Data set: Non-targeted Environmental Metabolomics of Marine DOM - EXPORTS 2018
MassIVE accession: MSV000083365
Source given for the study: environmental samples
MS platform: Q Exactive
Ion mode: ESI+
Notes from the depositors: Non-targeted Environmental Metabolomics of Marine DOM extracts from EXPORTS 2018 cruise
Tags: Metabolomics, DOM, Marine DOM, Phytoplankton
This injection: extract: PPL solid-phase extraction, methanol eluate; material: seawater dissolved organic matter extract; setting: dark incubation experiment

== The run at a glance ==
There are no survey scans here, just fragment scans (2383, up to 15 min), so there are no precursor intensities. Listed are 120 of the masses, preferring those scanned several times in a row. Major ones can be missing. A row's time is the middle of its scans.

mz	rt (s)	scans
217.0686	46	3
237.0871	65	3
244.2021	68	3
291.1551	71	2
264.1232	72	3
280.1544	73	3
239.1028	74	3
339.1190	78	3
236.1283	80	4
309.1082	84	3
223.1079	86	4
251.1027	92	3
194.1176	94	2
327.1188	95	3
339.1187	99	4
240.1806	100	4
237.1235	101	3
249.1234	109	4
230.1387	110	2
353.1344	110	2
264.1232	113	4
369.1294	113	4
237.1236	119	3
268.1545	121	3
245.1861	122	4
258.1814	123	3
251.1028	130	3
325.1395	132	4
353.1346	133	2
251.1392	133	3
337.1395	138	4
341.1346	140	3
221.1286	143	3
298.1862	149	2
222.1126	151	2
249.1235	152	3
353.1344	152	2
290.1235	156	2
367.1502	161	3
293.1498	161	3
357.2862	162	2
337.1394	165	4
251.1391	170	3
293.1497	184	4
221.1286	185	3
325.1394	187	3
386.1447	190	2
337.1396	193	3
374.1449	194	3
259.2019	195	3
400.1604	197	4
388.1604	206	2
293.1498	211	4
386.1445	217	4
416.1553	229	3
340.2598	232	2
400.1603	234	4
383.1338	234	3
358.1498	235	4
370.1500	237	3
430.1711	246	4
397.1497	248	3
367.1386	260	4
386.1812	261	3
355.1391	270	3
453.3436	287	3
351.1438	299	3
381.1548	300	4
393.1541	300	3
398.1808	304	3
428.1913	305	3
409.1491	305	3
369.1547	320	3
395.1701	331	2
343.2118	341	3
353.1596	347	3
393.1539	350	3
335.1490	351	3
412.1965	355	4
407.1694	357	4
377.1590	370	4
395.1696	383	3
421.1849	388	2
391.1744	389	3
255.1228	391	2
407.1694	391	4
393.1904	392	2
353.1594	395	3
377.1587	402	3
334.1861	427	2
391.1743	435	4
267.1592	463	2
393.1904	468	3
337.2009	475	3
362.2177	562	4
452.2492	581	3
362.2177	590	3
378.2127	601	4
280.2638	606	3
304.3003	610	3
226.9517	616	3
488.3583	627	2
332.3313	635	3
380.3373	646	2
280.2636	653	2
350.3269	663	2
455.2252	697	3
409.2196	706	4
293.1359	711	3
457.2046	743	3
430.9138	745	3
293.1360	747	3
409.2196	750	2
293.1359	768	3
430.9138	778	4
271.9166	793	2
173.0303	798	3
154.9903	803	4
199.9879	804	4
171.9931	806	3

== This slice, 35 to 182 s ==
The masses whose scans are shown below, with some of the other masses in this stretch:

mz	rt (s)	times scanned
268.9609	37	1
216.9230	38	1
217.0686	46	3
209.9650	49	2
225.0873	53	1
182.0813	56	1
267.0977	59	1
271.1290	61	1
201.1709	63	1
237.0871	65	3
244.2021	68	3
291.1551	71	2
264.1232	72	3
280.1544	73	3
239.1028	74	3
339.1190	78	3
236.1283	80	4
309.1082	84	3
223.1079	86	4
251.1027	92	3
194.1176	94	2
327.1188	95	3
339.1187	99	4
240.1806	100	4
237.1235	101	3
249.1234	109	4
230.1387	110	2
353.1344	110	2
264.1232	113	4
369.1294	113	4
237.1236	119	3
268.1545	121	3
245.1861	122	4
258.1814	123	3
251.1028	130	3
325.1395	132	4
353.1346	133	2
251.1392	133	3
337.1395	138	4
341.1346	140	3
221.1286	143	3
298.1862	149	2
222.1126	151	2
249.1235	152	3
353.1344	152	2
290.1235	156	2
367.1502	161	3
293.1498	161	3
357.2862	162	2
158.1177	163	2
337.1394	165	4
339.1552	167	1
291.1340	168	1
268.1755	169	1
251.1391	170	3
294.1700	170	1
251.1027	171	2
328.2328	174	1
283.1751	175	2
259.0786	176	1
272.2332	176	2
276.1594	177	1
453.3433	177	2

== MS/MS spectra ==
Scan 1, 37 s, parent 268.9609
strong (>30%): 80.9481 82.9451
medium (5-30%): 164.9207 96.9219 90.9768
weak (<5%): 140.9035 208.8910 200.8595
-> Reads as inorganic or metal-containing ion.

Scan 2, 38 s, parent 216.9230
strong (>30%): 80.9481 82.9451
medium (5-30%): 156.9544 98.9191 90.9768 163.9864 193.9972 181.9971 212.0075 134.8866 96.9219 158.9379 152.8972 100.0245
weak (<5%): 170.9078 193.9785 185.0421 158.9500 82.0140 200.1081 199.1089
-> Reads as inorganic or metal-containing ion.

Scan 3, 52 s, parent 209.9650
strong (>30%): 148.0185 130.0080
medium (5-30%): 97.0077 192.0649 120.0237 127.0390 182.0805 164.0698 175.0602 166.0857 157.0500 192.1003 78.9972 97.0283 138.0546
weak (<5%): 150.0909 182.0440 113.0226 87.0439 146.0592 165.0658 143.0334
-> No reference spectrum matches. No formula scored well. Mass differences fit SO3 to 130.0080.

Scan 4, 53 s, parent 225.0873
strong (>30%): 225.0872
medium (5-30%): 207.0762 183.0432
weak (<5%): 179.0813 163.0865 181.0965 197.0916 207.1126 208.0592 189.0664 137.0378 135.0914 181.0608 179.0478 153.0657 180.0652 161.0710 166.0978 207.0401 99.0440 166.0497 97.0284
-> The ion is C10H13N2O4+.
Peak assignments: 97.0284 = C5H5O2+; 99.0440 = C5H7O2+; 135.0914 = C8H11N2+; 153.0657 = C7H9N2O2+; 161.0710 = C9H9N2O+; 163.0865 = C9H11N2O+; 166.0497 = C8H8NO3+; 179.0813 = C9H11N2O2+; 180.0652 = C9H10NO3+; 181.0608 = C8H9N2O3+; 181.0965 = C9H13N2O2+; 189.0664 = C10H9N2O2+; 197.0916 = C9H13N2O3+; 207.0762 = C10H11N2O3+; 225.0872 = precursor

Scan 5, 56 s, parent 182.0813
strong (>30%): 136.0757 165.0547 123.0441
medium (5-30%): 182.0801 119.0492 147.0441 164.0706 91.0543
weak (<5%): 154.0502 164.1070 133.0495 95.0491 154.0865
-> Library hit: Tyrosine; C9H11NO3; [M+H]+; NC(Cc1ccc(O)cc1)C(=O)O. Belongs to Organic acids and derivatives / Carboxylic acids and derivatives.
Peak assignments: 91.0543 = C7H7+; 95.0491 = C6H7O+; 119.0492 = C8H7O+; 123.0441 = C7H7O2+; 136.0757 = C8H10NO+; 147.0441 = C9H7O2+; 165.0547 = C9H9O3+; 182.0801 = precursor

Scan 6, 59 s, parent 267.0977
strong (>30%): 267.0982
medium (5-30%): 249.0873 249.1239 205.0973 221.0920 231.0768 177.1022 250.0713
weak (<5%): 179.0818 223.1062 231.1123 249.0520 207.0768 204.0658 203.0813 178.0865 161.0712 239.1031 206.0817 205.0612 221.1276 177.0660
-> The ion is C12H15N2O5+.
Peak assignments: 161.0712 = C9H9N2O+; 177.0660 = C9H9N2O2+; 177.1022 = C10H13N2O+; 178.0865 = C10H12NO2+; 179.0818 = C9H11N2O2+; 203.0813 = C11H11N2O2+; 204.0658 = C11H10NO3+; 205.0612 = C10H9N2O3+; 205.0973 = C11H13N2O2+; 206.0817 = C11H12NO3+; 207.0768 = C10H11N2O3+; 221.0920 = C11H13N2O3+; 231.0768 = C12H11N2O3+; 239.1031 = C11H15N2O4+; 249.0873 = C12H13N2O4+; 250.0713 = C12H12NO5+; 267.0982 = precursor

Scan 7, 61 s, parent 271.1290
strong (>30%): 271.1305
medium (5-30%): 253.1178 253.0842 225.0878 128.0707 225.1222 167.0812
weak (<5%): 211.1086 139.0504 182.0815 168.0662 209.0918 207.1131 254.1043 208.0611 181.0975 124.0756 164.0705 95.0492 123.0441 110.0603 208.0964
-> The ion is C12H19N2O5+.
Peak assignments: 95.0492 = C6H7O+; 110.0603 = C6H8NO+; 123.0441 = C7H7O2+; 124.0756 = C7H10NO+; 128.0707 = C6H10NO2+; 139.0504 = C6H7N2O2+; 164.0705 = C9H10NO2+; 167.0812 = C8H11N2O2+; 168.0662 = C8H10NO3+; 181.0975 = C9H13N2O2+; 182.0815 = C9H12NO3+; 207.1131 = C11H15N2O2+; 208.0611 = C10H10NO4+; 208.0964 = C11H14NO3+; 209.0918 = C10H13N2O3+; 211.1086 = C10H15N2O3+; 225.0878 = C10H13N2O4+; 253.1178 = C12H17N2O4+; 271.1305 = precursor

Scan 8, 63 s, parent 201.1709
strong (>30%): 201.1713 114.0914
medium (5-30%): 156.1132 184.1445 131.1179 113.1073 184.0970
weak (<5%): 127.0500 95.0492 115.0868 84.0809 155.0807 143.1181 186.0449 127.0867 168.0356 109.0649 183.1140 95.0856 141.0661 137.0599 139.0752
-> Likely formula C9H20N4O ([M+H]+, ion C9H21N4O+).
Peak assignments: 84.0809 = C5H10N+; 95.0492 = C6H7O+; 113.1073 = C6H13N2+; 114.0914 = C6H12NO+; 115.0868 = C5H11N2O+; 131.1179 = C6H15N2O+; 143.1181 = C7H15N2O+; 156.1132 = C7H14N3O+; 184.1445 = C9H18N3O+; 201.1713 = precursor

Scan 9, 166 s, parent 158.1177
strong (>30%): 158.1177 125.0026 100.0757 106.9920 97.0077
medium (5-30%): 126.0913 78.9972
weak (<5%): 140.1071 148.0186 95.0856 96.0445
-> The ion is C8H16NO2+. Some main peaks are unassigned, so the spectrum may be mixed.

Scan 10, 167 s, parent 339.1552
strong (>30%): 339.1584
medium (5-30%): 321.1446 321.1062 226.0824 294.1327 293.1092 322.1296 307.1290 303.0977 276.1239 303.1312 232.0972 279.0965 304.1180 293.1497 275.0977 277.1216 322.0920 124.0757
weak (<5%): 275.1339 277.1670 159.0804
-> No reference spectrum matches. No formula scored well. Mass differences fit NH3 to 322.1296, H2O to 321.1446, CH4O to 307.1290, CH3NO to 294.1327. Small ions: 124.0757 C7H10NO+.

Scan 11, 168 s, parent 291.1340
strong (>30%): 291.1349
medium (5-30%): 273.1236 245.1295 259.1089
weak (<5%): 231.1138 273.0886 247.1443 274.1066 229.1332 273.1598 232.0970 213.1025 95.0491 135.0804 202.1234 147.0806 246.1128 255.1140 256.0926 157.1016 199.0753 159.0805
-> Likely formula C15H18N2O4 ([M+H]+, ion C15H19N2O4+).
Peak assignments: 95.0491 = C6H7O+; 135.0804 = C9H11O+; 147.0806 = C10H11O+; 157.1016 = C12H13+; 159.0805 = C11H11O+; 199.0753 = C13H11O2+; 202.1234 = C13H16NO+; 213.1025 = C13H13N2O+; 229.1332 = C14H17N2O+; 231.1138 = C13H15N2O2+; 232.0970 = C13H14NO3+; 245.1295 = C14H17N2O2+; 246.1128 = C14H16NO3+; 247.1443 = C14H19N2O2+; 273.1236 = C15H17N2O3+; 274.1066 = C15H16NO4+; 291.1349 = precursor

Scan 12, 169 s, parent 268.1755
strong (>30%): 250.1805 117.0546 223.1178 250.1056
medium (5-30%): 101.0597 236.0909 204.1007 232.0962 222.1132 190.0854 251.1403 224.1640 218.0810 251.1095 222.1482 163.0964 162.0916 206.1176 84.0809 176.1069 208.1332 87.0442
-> The ion is C11H26NO6+. A better scan would help confirm this.

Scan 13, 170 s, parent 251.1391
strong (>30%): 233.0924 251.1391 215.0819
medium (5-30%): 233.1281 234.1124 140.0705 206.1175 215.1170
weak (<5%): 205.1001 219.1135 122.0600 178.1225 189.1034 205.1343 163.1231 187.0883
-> Likely formula C13H18N2O3 ([M+H]+, ion C13H19N2O3+).

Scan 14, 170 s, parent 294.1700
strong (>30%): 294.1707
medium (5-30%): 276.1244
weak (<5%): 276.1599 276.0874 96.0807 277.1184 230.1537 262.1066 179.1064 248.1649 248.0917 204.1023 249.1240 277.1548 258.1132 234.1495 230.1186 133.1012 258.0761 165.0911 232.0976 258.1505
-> The ion is C16H24NO4+.
Peak assignments: 96.0807 = C6H10N+; 133.1012 = C10H13+; 165.0911 = C10H13O2+; 179.1064 = C11H15O2+; 204.1023 = C12H14NO2+; 230.1186 = C14H16NO2+; 230.1537 = C15H20NO+; 232.0976 = C13H14NO3+; 234.1495 = C14H20NO2+; 248.1649 = C15H22NO2+; 276.1599 = C16H22NO3+; 294.1707 = precursor

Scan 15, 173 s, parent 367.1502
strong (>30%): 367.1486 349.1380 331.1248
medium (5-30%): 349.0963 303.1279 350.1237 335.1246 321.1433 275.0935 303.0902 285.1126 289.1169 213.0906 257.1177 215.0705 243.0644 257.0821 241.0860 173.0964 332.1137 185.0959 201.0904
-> Best ion formula, uncertain: C17H23N2O7+. Another ion of the same compound would help confirm this.

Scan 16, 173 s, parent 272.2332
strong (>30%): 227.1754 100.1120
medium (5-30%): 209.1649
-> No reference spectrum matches. Formula candidates: C14H30N3O2+, score 0.88. Top candidate: [M+H]+ of C14H29N3O2. Assuming C14H30N3O2+: fragments: 227.1754 C12H23N2O2+, 209.1649 C12H21N2O+, 100.1120 C6H14N+. Mass differences fit C2H7N to 227.1754.

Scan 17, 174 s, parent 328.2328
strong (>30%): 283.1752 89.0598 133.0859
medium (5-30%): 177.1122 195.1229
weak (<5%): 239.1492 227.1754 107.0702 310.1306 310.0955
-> [M+NH4]+ of C14H30O7; best candidate, uncertain: CCOCCOCCOCCOCCOCCOCCO. Likely class: Organooxygen compounds.
Peak assignments: 89.0598 = C4H9O2+; 133.0859 = C6H13O3+; 177.1122 = C8H17O4+; 195.1229 = C8H19O5+; 239.1492 = C10H23O6+; 283.1752 = C12H27O7+
Structure candidates for C14H30O7 [M+NH4]+, most likely first: CCOCCOCCOCCOCCOCCOCCO: 0.63; something else: 0.37

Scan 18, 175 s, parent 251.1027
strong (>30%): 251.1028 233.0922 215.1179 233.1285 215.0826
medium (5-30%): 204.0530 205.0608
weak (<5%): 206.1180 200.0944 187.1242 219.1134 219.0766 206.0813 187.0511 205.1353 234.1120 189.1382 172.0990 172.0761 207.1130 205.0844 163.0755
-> Best ion formula, uncertain: C12H15N2O4+.
Peak assignments: 205.0608 = C10H9N2O3+; 215.0826 = C12H11N2O2+; 233.0922 = C12H13N2O3+; 251.1028 = precursor

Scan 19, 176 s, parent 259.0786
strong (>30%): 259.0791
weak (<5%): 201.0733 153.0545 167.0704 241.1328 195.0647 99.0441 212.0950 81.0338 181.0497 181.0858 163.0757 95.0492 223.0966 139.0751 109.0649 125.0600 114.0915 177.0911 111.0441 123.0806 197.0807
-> Likely formula C9H16O7 ([M+Na]+, ion C9H16NaO7+). Likely class: Carboxylic acids and derivatives. Another ion of the same compound would help confirm this.
Peak assignments: 81.0338 = C5H5O+; 95.0492 = C6H7O+; 99.0441 = C5H7O2+; 109.0649 = C7H9O+; 111.0441 = C6H7O2+; 125.0600 = C7H9O2+; 139.0751 = C8H11O2+; 153.0545 = C8H9O3+; 167.0704 = C9H11O3+; 181.0497 = C9H9O4+; 201.0733 = C7H14NaO5+; 259.0791 = precursor

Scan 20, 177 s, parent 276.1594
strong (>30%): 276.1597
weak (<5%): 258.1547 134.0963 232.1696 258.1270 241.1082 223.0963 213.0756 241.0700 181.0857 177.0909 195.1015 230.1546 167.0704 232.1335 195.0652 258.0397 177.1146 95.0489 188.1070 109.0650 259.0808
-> Likely formula C16H21NO3 ([M+H]+, ion C16H22NO3+).
Peak assignments: 95.0489 = C6H7O+; 109.0650 = C7H9O+; 134.0963 = C9H12N+; 167.0704 = C9H11O3+; 177.0909 = C11H13O2+; 181.0857 = C10H13O3+; 188.1070 = C12H14NO+; 195.1015 = C11H15O3+; 230.1546 = C15H20NO+; 232.1335 = C14H18NO2+; 232.1696 = C15H22NO+; 276.1597 = precursor

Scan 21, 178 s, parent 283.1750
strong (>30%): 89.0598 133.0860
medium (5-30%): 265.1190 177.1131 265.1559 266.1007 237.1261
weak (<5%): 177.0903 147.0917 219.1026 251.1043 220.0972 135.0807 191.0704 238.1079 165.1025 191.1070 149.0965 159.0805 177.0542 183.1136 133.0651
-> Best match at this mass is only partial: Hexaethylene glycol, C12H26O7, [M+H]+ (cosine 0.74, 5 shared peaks). Formula candidates: C12H27O7+, score 0.21. Small ions: 133.0860 C6H13O3+, 89.0598 C4H9O2+. Possible markers: 133.0860 (polyethylene glycol unit), 89.0598 (polyethylene glycol unit).

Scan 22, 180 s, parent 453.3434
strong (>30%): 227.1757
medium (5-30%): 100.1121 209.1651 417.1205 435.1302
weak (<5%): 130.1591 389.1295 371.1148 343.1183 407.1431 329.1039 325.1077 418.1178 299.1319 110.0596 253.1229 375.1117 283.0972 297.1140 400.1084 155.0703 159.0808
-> Best ion formula, uncertain: C24H45N4O4+. A better scan would help confirm this.
Peak assignments: 100.1121 = C6H14N+; 130.1591 = C8H20N+; 209.1651 = C12H21N2O+; 227.1757 = C12H23N2O2+

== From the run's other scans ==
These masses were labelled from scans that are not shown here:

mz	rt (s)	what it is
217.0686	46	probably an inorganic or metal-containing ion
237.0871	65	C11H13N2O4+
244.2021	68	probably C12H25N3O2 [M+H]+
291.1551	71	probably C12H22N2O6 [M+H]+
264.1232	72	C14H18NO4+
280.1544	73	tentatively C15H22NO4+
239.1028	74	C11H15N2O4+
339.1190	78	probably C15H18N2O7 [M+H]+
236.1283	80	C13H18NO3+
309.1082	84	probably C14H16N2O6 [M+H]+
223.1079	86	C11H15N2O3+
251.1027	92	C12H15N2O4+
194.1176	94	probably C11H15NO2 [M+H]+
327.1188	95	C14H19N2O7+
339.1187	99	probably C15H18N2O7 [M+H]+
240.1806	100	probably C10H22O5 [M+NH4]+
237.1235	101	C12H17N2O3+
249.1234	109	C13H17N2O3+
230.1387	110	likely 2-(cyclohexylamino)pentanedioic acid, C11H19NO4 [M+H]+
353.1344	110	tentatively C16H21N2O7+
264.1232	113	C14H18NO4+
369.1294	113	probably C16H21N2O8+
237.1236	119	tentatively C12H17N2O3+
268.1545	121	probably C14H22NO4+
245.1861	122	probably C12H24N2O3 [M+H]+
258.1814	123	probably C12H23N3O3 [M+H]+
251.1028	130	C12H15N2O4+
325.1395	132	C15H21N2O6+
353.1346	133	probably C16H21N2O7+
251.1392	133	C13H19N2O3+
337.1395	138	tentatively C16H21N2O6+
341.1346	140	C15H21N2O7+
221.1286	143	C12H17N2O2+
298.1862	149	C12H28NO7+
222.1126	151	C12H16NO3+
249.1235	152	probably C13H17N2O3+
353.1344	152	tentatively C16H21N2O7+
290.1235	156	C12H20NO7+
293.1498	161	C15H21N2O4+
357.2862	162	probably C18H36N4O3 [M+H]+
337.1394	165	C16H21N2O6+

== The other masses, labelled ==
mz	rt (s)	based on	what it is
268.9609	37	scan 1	probably an inorganic or metal-containing ion
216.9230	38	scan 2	probably an inorganic or metal-containing ion
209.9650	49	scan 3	unknown
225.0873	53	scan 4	C10H13N2O4+
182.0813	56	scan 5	putatively Tyrosine, C9H11NO3 [M+H]+
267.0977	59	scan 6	C12H15N2O5+
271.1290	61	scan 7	C12H19N2O5+
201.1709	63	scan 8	probably C9H20N4O [M+H]+
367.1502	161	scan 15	tentatively C17H23N2O7+
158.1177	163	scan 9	probably C8H16NO2+ (the spectrum may be mixed)
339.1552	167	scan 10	unknown
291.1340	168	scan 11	probably C15H18N2O4 [M+H]+
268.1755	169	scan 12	probably C11H26NO6+
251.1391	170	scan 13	probably C13H18N2O3 [M+H]+
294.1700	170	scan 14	C16H24NO4+
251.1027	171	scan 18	tentatively C12H15N2O4+
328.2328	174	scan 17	tentatively CCOCCOCCOCCOCCOCCOCCO, C14H30O7 [M+NH4]+, usually a lab contaminant
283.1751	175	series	probably a PEG-type polymer or detergent, one of a series 44.026 Da apart in neutral mass
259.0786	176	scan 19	probably C9H16O7 [M+Na]+
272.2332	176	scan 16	unknown
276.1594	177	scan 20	probably C16H21NO3 [M+H]+
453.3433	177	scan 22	tentatively C24H45N4O4+